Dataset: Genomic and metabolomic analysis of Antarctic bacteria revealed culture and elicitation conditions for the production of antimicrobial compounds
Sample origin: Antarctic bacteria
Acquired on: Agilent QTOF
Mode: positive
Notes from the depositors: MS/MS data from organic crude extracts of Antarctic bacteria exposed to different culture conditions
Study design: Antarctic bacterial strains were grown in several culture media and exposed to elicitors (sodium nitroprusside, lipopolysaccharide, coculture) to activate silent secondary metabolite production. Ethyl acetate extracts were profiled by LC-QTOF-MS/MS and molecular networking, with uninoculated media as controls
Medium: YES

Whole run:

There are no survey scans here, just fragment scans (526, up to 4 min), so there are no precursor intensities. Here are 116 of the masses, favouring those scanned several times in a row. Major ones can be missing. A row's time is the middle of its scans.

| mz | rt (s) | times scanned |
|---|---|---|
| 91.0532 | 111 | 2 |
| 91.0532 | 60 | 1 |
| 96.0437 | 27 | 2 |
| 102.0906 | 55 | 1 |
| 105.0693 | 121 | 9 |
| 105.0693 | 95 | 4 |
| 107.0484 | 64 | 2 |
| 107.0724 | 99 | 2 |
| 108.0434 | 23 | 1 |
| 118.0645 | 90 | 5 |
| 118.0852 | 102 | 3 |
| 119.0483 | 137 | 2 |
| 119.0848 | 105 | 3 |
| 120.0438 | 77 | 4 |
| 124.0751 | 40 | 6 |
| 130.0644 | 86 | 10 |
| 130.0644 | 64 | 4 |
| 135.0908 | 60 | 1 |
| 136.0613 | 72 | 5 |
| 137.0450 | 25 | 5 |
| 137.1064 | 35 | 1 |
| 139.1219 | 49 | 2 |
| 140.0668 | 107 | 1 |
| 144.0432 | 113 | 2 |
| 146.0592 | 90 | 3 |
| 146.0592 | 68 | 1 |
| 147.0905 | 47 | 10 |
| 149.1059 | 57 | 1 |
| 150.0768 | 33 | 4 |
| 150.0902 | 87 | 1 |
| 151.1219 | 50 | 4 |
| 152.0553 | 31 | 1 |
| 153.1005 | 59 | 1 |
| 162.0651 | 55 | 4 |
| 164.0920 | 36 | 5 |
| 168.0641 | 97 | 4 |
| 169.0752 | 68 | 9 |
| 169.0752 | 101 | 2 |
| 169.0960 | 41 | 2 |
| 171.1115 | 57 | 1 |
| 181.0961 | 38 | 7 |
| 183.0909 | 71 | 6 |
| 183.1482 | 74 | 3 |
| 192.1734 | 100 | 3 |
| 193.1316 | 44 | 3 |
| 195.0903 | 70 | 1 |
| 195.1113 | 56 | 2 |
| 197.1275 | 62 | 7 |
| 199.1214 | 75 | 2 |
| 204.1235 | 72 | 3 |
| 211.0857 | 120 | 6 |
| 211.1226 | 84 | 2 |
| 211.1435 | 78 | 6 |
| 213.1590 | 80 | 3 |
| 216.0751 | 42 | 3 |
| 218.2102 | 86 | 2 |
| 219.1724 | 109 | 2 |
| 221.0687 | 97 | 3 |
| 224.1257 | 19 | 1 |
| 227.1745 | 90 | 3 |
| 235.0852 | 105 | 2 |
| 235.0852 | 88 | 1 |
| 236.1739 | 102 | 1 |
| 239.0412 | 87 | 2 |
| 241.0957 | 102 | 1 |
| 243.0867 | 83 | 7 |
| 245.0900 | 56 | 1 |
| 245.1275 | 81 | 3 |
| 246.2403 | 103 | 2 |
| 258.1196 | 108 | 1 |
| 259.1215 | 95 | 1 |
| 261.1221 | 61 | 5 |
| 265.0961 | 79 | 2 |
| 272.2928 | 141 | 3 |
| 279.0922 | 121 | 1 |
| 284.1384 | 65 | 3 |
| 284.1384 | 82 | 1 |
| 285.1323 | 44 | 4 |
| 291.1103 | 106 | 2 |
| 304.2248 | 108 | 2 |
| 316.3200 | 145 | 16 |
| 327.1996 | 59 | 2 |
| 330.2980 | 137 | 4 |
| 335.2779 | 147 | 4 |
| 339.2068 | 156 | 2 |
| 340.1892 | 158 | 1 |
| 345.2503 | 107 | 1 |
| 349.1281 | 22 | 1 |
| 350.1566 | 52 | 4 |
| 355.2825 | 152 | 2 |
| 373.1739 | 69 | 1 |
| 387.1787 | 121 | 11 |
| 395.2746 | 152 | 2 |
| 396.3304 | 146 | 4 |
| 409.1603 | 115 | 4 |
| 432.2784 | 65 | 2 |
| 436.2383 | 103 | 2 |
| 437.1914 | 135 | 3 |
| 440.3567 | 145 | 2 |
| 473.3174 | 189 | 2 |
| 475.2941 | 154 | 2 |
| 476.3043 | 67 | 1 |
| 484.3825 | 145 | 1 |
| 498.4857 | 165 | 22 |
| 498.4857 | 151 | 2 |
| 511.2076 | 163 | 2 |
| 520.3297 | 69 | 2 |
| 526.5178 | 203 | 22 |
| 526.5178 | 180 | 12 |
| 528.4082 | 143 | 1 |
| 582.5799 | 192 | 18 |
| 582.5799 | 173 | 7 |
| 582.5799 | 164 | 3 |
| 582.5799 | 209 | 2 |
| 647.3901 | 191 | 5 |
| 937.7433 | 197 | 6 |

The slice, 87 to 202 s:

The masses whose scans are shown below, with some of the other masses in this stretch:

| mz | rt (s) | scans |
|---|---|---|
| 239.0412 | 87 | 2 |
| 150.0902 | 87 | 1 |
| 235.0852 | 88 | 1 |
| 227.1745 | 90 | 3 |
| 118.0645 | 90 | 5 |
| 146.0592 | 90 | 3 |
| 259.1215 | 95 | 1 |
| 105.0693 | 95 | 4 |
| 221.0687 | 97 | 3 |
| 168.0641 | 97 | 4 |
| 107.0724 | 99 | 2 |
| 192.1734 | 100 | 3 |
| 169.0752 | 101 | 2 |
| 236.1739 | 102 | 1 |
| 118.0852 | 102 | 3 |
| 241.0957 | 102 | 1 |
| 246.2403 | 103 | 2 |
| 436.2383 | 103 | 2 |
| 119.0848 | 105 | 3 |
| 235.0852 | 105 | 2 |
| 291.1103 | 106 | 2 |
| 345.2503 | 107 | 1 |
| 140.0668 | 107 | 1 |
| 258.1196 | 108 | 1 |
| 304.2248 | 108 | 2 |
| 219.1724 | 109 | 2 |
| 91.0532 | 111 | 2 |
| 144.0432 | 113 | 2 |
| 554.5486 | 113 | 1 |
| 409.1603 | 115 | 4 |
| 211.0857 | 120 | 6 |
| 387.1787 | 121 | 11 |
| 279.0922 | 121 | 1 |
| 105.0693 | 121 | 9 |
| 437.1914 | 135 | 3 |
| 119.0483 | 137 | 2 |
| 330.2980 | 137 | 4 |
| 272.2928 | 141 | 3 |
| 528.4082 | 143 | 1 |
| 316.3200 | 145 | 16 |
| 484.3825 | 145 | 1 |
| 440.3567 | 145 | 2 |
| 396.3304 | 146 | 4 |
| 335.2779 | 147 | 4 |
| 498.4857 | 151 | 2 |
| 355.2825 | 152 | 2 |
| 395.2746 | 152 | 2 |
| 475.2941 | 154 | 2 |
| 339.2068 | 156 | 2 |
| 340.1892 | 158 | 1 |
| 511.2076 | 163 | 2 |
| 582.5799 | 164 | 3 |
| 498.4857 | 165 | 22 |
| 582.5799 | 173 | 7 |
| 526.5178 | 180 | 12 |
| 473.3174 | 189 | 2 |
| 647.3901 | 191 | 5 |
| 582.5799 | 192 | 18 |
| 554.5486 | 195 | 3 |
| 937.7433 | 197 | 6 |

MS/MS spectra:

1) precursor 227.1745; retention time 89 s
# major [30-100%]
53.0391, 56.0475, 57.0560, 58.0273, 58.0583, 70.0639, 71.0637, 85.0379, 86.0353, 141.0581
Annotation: Tentative composition C12H23N2O2+. This scan alone may not settle the call.
Annotated peaks: 53.0391: C4H5+ | 58.0273: C2H4NO+ | 70.0639: C4H8N+ | 85.0379: C3H5N2O+
Ranked candidates for C12H22N2O2 [M+H]+: 1-N,2-N-bis(prop-2-enoxy)cyclohexane-1,2-diamine, C=CCONC1CCCCC1NOCC=C: 10% | CC(=NOCC(O)CNC(C)(C)C)C1C=C1 (in silico): 8% | not listed: 82%

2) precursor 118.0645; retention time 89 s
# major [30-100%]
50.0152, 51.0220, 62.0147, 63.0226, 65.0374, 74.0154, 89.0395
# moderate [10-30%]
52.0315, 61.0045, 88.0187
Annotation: The ion is C8H8N+. Likely class: Indoles and derivatives.
Annotated peaks: 51.0220: C4H3+ loss of C4H5N | 63.0226: C5H3+ loss of C3H5N | 65.0374: C5H5+ loss of C3H3N | 89.0395: C7H5+ loss of CH3N

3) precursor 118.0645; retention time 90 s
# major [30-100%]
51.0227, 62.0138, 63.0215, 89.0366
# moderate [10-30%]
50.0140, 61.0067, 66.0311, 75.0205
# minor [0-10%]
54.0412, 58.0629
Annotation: The ion is C8H8N+.
Annotated peaks: 51.0227: C4H3+ loss of C4H5N | 63.0215: C5H3+ loss of C3H5N

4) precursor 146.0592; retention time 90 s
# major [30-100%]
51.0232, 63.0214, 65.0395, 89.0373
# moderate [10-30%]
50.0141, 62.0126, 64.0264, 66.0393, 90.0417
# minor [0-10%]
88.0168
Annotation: The ion is C9H8NO+.
Annotated peaks: 51.0232: C4H3+ loss of C5H5NO | 63.0214: C5H3+ loss of C4H5NO | 65.0395: C5H5+ loss of C4H3NO | 89.0373: C7H5+ loss of C2H3NO

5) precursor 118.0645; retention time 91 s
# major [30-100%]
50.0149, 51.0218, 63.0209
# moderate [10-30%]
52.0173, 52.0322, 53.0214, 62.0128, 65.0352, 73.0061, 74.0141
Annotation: The ion is C8H8N+.
Annotated peaks: 51.0218: C4H3+ loss of C4H5N | 52.0173: C3H2N+ loss of C5H6

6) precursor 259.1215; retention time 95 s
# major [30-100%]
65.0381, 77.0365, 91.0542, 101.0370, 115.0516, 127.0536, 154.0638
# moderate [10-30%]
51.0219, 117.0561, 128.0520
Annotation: C18H15N2+; most likely C18H14N2 as [M+H]+. No structure assigned. This scan alone may not settle the call.
Annotated peaks: 51.0219: C4H3+ | 65.0381: C5H5+ | 91.0542: C7H7+ | 101.0370: C8H5+ | 127.0536: C10H7+ | 154.0638: C11H8N+
Ranked candidates for C18H14N2 [M+H]+: 1-benzyl-9H-pyrido[3,4-b]indole, c1ccc(Cc2nccc3c2[nH]c2ccccc23)cc1: 7% | Marinoquinoline C, c1ccc(Cc2nc3ccccc3c3cc[nH]c23)cc1: 3% | not listed: 90%

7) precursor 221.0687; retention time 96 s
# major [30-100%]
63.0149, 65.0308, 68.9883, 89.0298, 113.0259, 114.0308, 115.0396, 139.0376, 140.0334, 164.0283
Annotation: The ion is C14H9N2O+. This scan alone may not settle the call. Much of the strong signal is not assigned to this ion.

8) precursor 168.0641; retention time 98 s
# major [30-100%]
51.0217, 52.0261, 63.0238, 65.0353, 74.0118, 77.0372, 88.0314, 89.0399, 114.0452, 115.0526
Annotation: Tentative composition C8H10NO3+. This scan alone may not settle the call.

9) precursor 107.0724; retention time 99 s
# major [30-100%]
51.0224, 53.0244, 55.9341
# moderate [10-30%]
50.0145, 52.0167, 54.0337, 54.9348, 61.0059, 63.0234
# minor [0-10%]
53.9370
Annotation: By mass alone: 63.0234 C5H3+, 54.0337 C3H4N+, 52.0167 C3H2N+.

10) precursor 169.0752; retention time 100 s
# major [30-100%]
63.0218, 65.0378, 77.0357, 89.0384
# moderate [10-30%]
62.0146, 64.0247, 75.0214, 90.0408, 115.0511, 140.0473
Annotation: C11H9N2+; most likely C11H8N2 as [M+H]+. No structure assigned. This scan alone may not settle the call.
Annotated peaks: 63.0218: C5H3+ | 65.0378: C5H5+ | 89.0384: C7H5+ loss of C4H4N2
Ranked candidates for C11H8N2 [M+H]+: Norharman, c1ccc2c(c1)[nH]c1cnccc12: 18% | C1=Cc2c[nH]c3cccc(c23)C=N1: 7% | not listed: 75%

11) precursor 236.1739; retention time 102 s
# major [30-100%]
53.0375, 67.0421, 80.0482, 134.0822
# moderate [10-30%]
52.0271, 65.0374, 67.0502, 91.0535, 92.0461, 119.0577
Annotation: Tentative composition C13H22N3O+. This ion alone may not settle the call.
Annotated peaks: 53.0375: C4H5+ | 65.0374: C5H5+ | 80.0482: C5H6N+ | 91.0535: C7H7+

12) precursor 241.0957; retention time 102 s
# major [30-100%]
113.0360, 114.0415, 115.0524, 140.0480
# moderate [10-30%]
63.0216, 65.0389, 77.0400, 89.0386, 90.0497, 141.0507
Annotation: Tentative composition C14H13N2O2+. This scan alone may not settle the call.
Annotated peaks: 63.0216: C5H3+ | 65.0389: C5H5+ | 77.0400: C6H5+ | 89.0386: C7H5+ | 115.0524: C9H7+ | 140.0480: C10H6N+
Ranked candidates for C14H12N2O2 [M+H]+: CCOC(=O)c1cc2c(cn1)[nH]c1ccccc12: 21% | ethyl (E)-2-cyano-3-(1H-indol-3-yl)prop-2-enoate, CCOC(=O)C(C#N)=Cc1c[nH]c2ccccc12: 3% | not listed: 76%

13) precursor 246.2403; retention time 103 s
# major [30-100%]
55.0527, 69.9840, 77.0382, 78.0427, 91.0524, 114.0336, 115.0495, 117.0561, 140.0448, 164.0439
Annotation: Tentative composition C14H32NO2+. This scan alone may not settle the call. Much of the strong signal is not assigned to this ion.

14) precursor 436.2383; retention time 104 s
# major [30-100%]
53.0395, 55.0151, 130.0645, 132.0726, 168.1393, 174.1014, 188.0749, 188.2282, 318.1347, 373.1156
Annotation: By mass alone: 168.1393 C10H18NO+, 53.0395 C4H5+.

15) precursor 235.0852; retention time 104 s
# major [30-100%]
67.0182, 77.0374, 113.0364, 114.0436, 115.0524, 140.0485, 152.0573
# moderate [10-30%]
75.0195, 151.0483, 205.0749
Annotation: C15H11N2O+; most likely C15H10N2O as [M+H]+. No structure assigned.
Annotated peaks: 67.0182: C4H3O+ | 77.0374: C6H5+ | 115.0524: C9H7+ | 140.0485: C10H6N+ loss of C5H5NO | 205.0749: C14H9N2+ loss of CH2O
Ranked candidates for C15H10N2O [M+H]+: Cc1cc(=O)c2nccc3c4ccccc4n1c23: 16% | not listed: 84%

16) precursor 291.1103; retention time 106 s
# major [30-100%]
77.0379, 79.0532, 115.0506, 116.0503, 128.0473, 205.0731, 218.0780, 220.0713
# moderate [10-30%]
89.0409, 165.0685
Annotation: Not annotated.

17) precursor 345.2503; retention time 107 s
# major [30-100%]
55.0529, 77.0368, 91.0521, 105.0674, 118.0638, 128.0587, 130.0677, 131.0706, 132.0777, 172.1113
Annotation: By mass alone: 55.0529 C4H7+.

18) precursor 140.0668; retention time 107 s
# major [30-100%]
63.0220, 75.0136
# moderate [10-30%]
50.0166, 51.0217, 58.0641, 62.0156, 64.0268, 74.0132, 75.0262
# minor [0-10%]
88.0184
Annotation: C5H11NNaO2+; most likely C5H11NO2 as [M+Na]+. No structure assigned. This ion alone may not settle the call.
Annotated peaks: 58.0641: C3H8N+ loss of C2H3NaO2 | 63.0220: C5H3+

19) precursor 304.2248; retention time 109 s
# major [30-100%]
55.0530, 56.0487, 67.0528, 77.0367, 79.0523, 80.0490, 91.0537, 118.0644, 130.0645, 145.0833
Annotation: By mass alone: 56.0487 C3H6N+, 55.0530 C4H7+.

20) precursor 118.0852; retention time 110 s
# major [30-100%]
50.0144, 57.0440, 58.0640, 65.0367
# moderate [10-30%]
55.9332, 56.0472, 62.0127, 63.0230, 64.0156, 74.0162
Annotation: Tentative composition C5H12NO2+.
Annotated peaks: 58.0640: C3H8N+ loss of C2H4O2 | 65.0367: C5H5+ loss of 2 H2O + NH3

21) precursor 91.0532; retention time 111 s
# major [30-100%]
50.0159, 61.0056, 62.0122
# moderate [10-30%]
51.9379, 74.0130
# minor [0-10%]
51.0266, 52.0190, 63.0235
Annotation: The ion is C7H7+. This scan alone may not settle the call.
Annotated peaks: 63.0235: C5H3+ loss of C2H4

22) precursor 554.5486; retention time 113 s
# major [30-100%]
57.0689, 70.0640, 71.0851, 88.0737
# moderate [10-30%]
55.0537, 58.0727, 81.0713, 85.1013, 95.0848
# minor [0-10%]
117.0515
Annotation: Tentative composition C35H72NO3+.
Annotated peaks: 55.0537: C4H7+ | 57.0689: C4H9+ | 71.0851: C5H11+ | 85.1013: C6H13+ | 95.0848: C7H11+

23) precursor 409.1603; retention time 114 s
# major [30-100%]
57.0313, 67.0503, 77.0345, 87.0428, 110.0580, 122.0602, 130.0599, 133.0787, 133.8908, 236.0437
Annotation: By mass alone: 87.0428 C4H7O2+.

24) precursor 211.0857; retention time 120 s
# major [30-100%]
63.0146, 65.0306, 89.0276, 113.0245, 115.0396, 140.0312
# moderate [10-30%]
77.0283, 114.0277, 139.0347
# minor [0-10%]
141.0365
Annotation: Tentative composition C13H11N2O+. This scan alone may not settle the call. Much of the strong signal is not assigned to this ion.

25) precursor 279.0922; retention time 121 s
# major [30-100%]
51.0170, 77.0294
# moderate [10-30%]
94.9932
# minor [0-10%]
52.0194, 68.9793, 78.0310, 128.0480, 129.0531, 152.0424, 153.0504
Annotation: Tentative composition C8H15N4O7+. This scan alone may not settle the call. Much of the strong signal is not assigned to this ion.

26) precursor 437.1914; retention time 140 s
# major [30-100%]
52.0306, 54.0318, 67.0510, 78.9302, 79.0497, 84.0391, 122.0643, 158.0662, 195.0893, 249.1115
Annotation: Tentative composition C24H30NaO6+. This scan alone may not settle the call. Much of the strong signal is not assigned to this ion.

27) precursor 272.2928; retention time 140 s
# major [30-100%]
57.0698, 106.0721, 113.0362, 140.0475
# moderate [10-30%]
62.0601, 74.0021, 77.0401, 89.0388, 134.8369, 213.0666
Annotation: Tentative composition C17H38NO+. This scan alone may not settle the call. Much of the strong signal is not assigned to this ion.

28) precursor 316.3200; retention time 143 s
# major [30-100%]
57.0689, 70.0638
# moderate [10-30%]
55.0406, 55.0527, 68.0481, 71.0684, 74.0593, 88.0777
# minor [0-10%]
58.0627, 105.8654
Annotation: [M+H]+ of C19H41NO2; a weak lead is 2-[2-hydroxyethyl(pentadecyl)amino]ethanol, CCCCCCCCCCCCCCCN(CCO)CCO or something close to it. Likely class: Organonitrogen compounds.
Annotated peaks: 55.0527: C4H7+ | 57.0689: C4H9+ | 68.0481: C4H6N+ | 70.0638: C4H8N+ | 74.0593: C3H8NO+

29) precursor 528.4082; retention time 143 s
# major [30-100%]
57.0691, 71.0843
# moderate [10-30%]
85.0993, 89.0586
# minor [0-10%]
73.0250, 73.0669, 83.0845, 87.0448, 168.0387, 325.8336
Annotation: [M+NH4]+ of C26H54O9; a weak lead is CCCCCCCCCCOCCOCCOCCOCCOCCOCCOCCOCCO or something close to it.
Annotated peaks: 57.0691: C4H9+ | 71.0843: C5H11+ | 83.0845: C6H11+ | 85.0993: C6H13+ | 87.0448: C4H7O2+ | 89.0586: C4H9O2+

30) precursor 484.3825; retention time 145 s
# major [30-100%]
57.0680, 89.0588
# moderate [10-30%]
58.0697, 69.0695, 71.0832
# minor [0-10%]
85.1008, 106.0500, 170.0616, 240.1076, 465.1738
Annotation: The ion is C24H54NO8+. This scan alone may not settle the call. Much of the strong signal is not assigned to this ion.

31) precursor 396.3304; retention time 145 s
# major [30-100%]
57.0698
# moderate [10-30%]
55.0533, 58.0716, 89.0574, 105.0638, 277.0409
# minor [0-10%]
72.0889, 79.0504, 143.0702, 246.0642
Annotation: C20H46NO6+; most likely C20H42O6 as [M+NH4]+. No structure assigned. This scan alone may not settle the call.
Annotated peaks: 55.0533: C4H7+ | 57.0698: C4H9+ | 143.0702: C7H11O3+
Ranked candidates for C20H42O6 [M+NH4]+: 2-[2-[2-[2-(2-decoxyethoxy)ethoxy]ethoxy]ethoxy]ethanol, CCCCCCCCCCOCCOCCOCCOCCOCCO: 27% | 2-[2-[12-[2-(2-hydroxyethoxy)ethoxy]dodecoxy]ethoxy]ethanol, OCCOCCOCCCCCCCCCCCCOCCOCCO: 6% | not listed: 67%

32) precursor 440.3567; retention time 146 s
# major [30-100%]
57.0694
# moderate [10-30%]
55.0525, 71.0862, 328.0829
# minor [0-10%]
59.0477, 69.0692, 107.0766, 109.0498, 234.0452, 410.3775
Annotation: C22H50NO7+; most likely C22H46O7 as [M+NH4]+. No structure assigned. Likely class: Organooxygen compounds.
Annotated peaks: 55.0525: C4H7+ | 57.0694: C4H9+ | 59.0477: C3H7O+ | 69.0692: C5H9+ | 71.0862: C5H11+ | 109.0498: C3H9O4+
Ranked candidates for C22H46O7 [M+NH4]+: CCCCCCCCCCOCCOCCOCCOCCOCCOCCO: 50% | not listed: 50%

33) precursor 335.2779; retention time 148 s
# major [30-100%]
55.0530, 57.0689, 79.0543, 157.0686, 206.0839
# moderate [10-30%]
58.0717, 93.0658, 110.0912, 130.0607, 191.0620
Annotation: C18H39O5+; most likely C18H38O5 as [M+H]+. No structure assigned. This scan alone may not settle the call.
Annotated peaks: 55.0530: C4H7+ | 57.0689: C4H9+ | 79.0543: C6H7+
Ranked candidates for C18H38O5 [M+H]+: 2-[2-[2-(2-decoxyethoxy)ethoxy]ethoxy]ethanol, CCCCCCCCCCOCCOCCOCCOCCO: 42% | 2-[2-[2-[2-(3-methylnonoxy)ethoxy]ethoxy]ethoxy]ethanol, CCCCCCC(C)CCOCCOCCOCCOCCO: 5% | not listed: 53%

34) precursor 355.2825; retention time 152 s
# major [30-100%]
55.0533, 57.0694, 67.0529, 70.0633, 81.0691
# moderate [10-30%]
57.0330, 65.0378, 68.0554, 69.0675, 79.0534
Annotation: By mass alone: 70.0633 C4H8N+, 57.0694 C4H9+, 57.0330 C3H5O+, 55.0533 C4H7+.

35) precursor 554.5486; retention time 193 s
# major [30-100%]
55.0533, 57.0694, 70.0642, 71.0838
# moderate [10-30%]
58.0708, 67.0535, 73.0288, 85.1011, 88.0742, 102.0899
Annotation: Tentative composition C35H72NO3+.
Annotated peaks: 55.0533: C4H7+ | 57.0694: C4H9+ | 67.0535: C5H7+ | 71.0838: C5H11+ | 73.0288: C3H5O2+ | 85.1011: C6H13+

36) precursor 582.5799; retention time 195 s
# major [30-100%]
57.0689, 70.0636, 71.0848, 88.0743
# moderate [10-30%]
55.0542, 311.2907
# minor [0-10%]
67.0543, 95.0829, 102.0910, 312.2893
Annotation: Candidate ion formulas, none certain: C37H76NO3+, score 0.82. Top candidate: [M+H]+ of C37H75NO3. Under C37H76NO3+: fragment formulas: 312.2893 C19H38NO2+, 311.2907 C20H39O2+, 102.0910 C5H12NO+, 88.0743 C4H10NO+, 71.0848 C5H11+, 70.0636 C4H8N+, 67.0543 C5H7+, 57.0689 C4H9+, 55.0542 C4H7+.

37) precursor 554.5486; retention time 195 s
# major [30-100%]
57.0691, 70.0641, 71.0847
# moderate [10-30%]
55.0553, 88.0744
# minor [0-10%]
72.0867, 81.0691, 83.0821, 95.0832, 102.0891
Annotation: Tentative composition C35H72NO3+.
Annotated peaks: 55.0553: C4H7+ | 57.0691: C4H9+ | 71.0847: C5H11+ | 81.0691: C6H9+

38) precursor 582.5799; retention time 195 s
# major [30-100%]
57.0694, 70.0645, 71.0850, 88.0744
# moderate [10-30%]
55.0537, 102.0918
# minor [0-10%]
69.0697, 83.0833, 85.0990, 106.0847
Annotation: Candidate ion formulas, none certain: C37H76NO3+, score 0.78. Top candidate: [M+H]+ of C37H75NO3. Under C37H76NO3+: assigned ions: 106.0847 C4H12NO2+, 102.0918 C5H12NO+, 88.0744 C4H10NO+, 71.0850 C5H11+, 70.0645 C4H8N+, 69.0697 C5H9+, 57.0694 C4H9+, 55.0537 C4H7+.

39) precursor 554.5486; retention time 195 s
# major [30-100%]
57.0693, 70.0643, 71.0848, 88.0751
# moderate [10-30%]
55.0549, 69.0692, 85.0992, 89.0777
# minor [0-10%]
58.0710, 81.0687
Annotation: Tentative composition C35H72NO3+.
Annotated peaks: 55.0549: C4H7+ | 57.0693: C4H9+ | 69.0692: C5H9+ | 71.0848: C5H11+ | 81.0687: C6H9+

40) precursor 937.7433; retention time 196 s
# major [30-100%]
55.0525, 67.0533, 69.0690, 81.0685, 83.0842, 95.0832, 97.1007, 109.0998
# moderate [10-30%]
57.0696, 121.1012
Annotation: Tentative composition C57H102NaO8+.
Annotated peaks: 55.0525: C4H7+ | 57.0696: C4H9+ | 67.0533: C5H7+ | 69.0690: C5H9+ | 83.0842: C6H11+ | 97.1007: C7H13+ | 121.1012: C9H13+

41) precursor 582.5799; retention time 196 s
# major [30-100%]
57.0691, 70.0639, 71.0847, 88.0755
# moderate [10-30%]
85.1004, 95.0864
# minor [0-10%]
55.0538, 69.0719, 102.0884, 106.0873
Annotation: Candidate ion formulas, none certain: C37H76NO3+, score 0.82. Top candidate: [M+H]+ of C37H75NO3. Under C37H76NO3+: assigned product ions: 106.0873 C4H12NO2+, 95.0864 C7H11+, 88.0755 C4H10NO+, 85.1004 C6H13+, 71.0847 C5H11+, 70.0639 C4H8N+, 57.0691 C4H9+, 55.0538 C4H7+.

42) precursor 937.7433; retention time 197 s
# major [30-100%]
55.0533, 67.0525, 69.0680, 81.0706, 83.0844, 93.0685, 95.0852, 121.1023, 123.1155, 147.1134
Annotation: By mass alone: 121.1023 C9H13+, 83.0844 C6H11+, 81.0706 C6H9+, 55.0533 C4H7+.

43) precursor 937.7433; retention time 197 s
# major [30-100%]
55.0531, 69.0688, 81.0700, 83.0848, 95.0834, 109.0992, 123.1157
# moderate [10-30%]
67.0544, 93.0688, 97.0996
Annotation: Tentative composition C57H102NaO8+.
Annotated peaks: 55.0531: C4H7+ | 67.0544: C5H7+ | 69.0688: C5H9+ | 81.0700: C6H9+ | 83.0848: C6H11+ | 97.0996: C7H13+ | 123.1157: C9H15+

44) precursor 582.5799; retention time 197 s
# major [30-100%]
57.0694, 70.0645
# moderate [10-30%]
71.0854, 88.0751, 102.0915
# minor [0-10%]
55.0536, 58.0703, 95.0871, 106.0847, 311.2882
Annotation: Candidate ion formulas, none certain: C37H76NO3+, score 0.79. Top candidate: [M+H]+ of C37H75NO3. Under C37H76NO3+: peaks explained: 106.0847 C4H12NO2+, 102.0915 C5H12NO+, 88.0751 C4H10NO+, 71.0854 C5H11+, 70.0645 C4H8N+, 57.0694 C4H9+, 55.0536 C4H7+.

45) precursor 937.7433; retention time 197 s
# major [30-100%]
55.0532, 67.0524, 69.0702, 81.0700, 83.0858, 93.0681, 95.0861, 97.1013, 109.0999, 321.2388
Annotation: Tentative composition C57H102NaO8+.
Annotated peaks: 55.0532: C4H7+ | 69.0702: C5H9+ | 81.0700: C6H9+ | 83.0858: C6H11+ | 95.0861: C7H11+ | 97.1013: C7H13+

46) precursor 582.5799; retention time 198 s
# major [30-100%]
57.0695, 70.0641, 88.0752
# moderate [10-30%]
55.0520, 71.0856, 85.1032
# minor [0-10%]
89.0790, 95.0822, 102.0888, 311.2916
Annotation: Candidate ion formulas, none certain: C37H76NO3+, score 0.76. Top candidate: [M+H]+ of C37H75NO3. Under C37H76NO3+: peaks explained: 311.2916 C20H39O2+, 88.0752 C4H10NO+, 71.0856 C5H11+, 70.0641 C4H8N+, 57.0695 C4H9+.

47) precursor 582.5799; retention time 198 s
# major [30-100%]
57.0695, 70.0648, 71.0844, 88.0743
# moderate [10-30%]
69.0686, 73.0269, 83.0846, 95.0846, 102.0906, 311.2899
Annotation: Candidate ion formulas, none certain: C37H76NO3+, score 0.77. Top candidate: [M+H]+ of C37H75NO3. Under C37H76NO3+: peaks explained: 102.0906 C5H12NO+, 95.0846 C7H11+, 88.0743 C4H10NO+, 83.0846 C6H11+, 73.0269 C3H5O2+, 71.0844 C5H11+, 70.0648 C4H8N+, 69.0686 C5H9+, 57.0695 C4H9+.

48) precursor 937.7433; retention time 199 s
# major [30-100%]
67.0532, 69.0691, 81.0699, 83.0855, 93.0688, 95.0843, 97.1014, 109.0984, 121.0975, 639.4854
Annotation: Tentative composition C57H102NaO8+.
Annotated peaks: 69.0691: C5H9+ | 81.0699: C6H9+ | 83.0855: C6H11+ | 97.1014: C7H13+ | 639.4854: C37H67O8+

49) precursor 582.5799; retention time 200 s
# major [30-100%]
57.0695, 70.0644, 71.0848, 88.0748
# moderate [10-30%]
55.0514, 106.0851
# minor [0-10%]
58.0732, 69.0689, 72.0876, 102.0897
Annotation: Candidate ion formulas, none certain: C37H76NO3+, score 0.80. Top candidate: [M+H]+ of C37H75NO3. Under C37H76NO3+: peaks explained: 106.0851 C4H12NO2+, 102.0897 C5H12NO+, 88.0748 C4H10NO+, 71.0848 C5H11+, 70.0644 C4H8N+, 69.0689 C5H9+, 57.0695 C4H9+.

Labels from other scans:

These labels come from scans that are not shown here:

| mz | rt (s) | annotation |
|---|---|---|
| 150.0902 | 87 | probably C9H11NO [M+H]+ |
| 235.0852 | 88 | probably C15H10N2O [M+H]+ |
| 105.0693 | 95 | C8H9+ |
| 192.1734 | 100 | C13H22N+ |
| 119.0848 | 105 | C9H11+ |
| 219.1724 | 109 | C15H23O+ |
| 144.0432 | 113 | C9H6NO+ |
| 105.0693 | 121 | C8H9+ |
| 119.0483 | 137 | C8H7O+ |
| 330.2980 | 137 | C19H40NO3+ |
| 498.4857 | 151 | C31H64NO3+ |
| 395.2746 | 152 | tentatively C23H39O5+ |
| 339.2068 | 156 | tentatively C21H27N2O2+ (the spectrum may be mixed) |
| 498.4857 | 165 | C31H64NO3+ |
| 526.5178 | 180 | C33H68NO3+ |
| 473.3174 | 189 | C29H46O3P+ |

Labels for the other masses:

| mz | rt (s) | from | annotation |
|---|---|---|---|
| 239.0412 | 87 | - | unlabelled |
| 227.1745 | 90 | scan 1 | tentatively C12H23N2O2+ |
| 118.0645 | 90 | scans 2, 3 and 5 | C8H8N+ |
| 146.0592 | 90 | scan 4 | C9H8NO+ |
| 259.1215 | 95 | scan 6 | probably C18H14N2 [M+H]+ |
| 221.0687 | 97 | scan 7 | probably C14H9N2O+ (the spectrum may be mixed) |
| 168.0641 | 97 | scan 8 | tentatively C8H10NO3+ |
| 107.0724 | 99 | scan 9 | unlabelled |
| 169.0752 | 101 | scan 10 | probably C11H8N2 [M+H]+ |
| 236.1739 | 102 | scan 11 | tentatively C13H22N3O+ |
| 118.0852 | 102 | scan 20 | tentatively C5H12NO2+ |
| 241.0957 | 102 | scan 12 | tentatively C14H13N2O2+ |
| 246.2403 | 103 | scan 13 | tentatively C14H32NO2+ (the spectrum may be mixed) |
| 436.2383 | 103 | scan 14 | unlabelled |
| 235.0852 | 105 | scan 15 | probably C15H10N2O [M+H]+ |
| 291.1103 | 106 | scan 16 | unlabelled |
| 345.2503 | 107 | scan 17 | unlabelled |
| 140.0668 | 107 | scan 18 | probably C5H11NO2 [M+Na]+ |
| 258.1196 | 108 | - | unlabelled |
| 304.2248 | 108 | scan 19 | unlabelled |
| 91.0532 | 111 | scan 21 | probably C7H7+ |
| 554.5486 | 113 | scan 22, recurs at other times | tentatively C35H72NO3+ (perhaps background, or a peak's tail) |
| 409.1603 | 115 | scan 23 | unlabelled |
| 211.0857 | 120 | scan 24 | tentatively C13H11N2O+ (the spectrum may be mixed) |
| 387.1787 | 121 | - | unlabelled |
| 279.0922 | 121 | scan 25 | tentatively C8H15N4O7+ (the spectrum may be mixed) |
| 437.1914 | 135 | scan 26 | tentatively C24H30NaO6+ (the spectrum may be mixed) |
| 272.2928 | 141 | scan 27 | tentatively C17H38NO+ (the spectrum may be mixed) |
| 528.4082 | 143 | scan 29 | tentatively CCCCCCCCCCOCCOCCOCCOCCOCCOCCOCCOCCO or an isomer, C26H54O9 [M+NH4]+, usually a lab contaminant |
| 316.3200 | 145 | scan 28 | tentatively 2-[2-hydroxyethyl(pentadecyl)amino]ethanol or an isomer, C19H41NO2 [M+H]+, usually a lab contaminant |
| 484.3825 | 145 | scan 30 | probably C24H54NO8+ (the spectrum may be mixed) |
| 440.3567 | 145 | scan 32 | probably C22H46O7 [M+NH4]+ |
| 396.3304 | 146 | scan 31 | probably C20H42O6 [M+NH4]+ |
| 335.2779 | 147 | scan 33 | probably C18H38O5 [M+H]+ |
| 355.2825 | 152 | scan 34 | unlabelled |
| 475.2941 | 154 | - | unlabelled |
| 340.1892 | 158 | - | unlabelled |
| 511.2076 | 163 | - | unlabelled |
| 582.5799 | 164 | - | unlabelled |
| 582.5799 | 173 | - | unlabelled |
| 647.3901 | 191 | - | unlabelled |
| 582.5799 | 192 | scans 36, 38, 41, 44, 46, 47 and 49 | unlabelled |
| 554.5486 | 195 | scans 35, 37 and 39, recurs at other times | tentatively C35H72NO3+ (perhaps background, or a peak's tail) |
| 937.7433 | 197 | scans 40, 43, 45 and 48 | tentatively C57H102NaO8+ |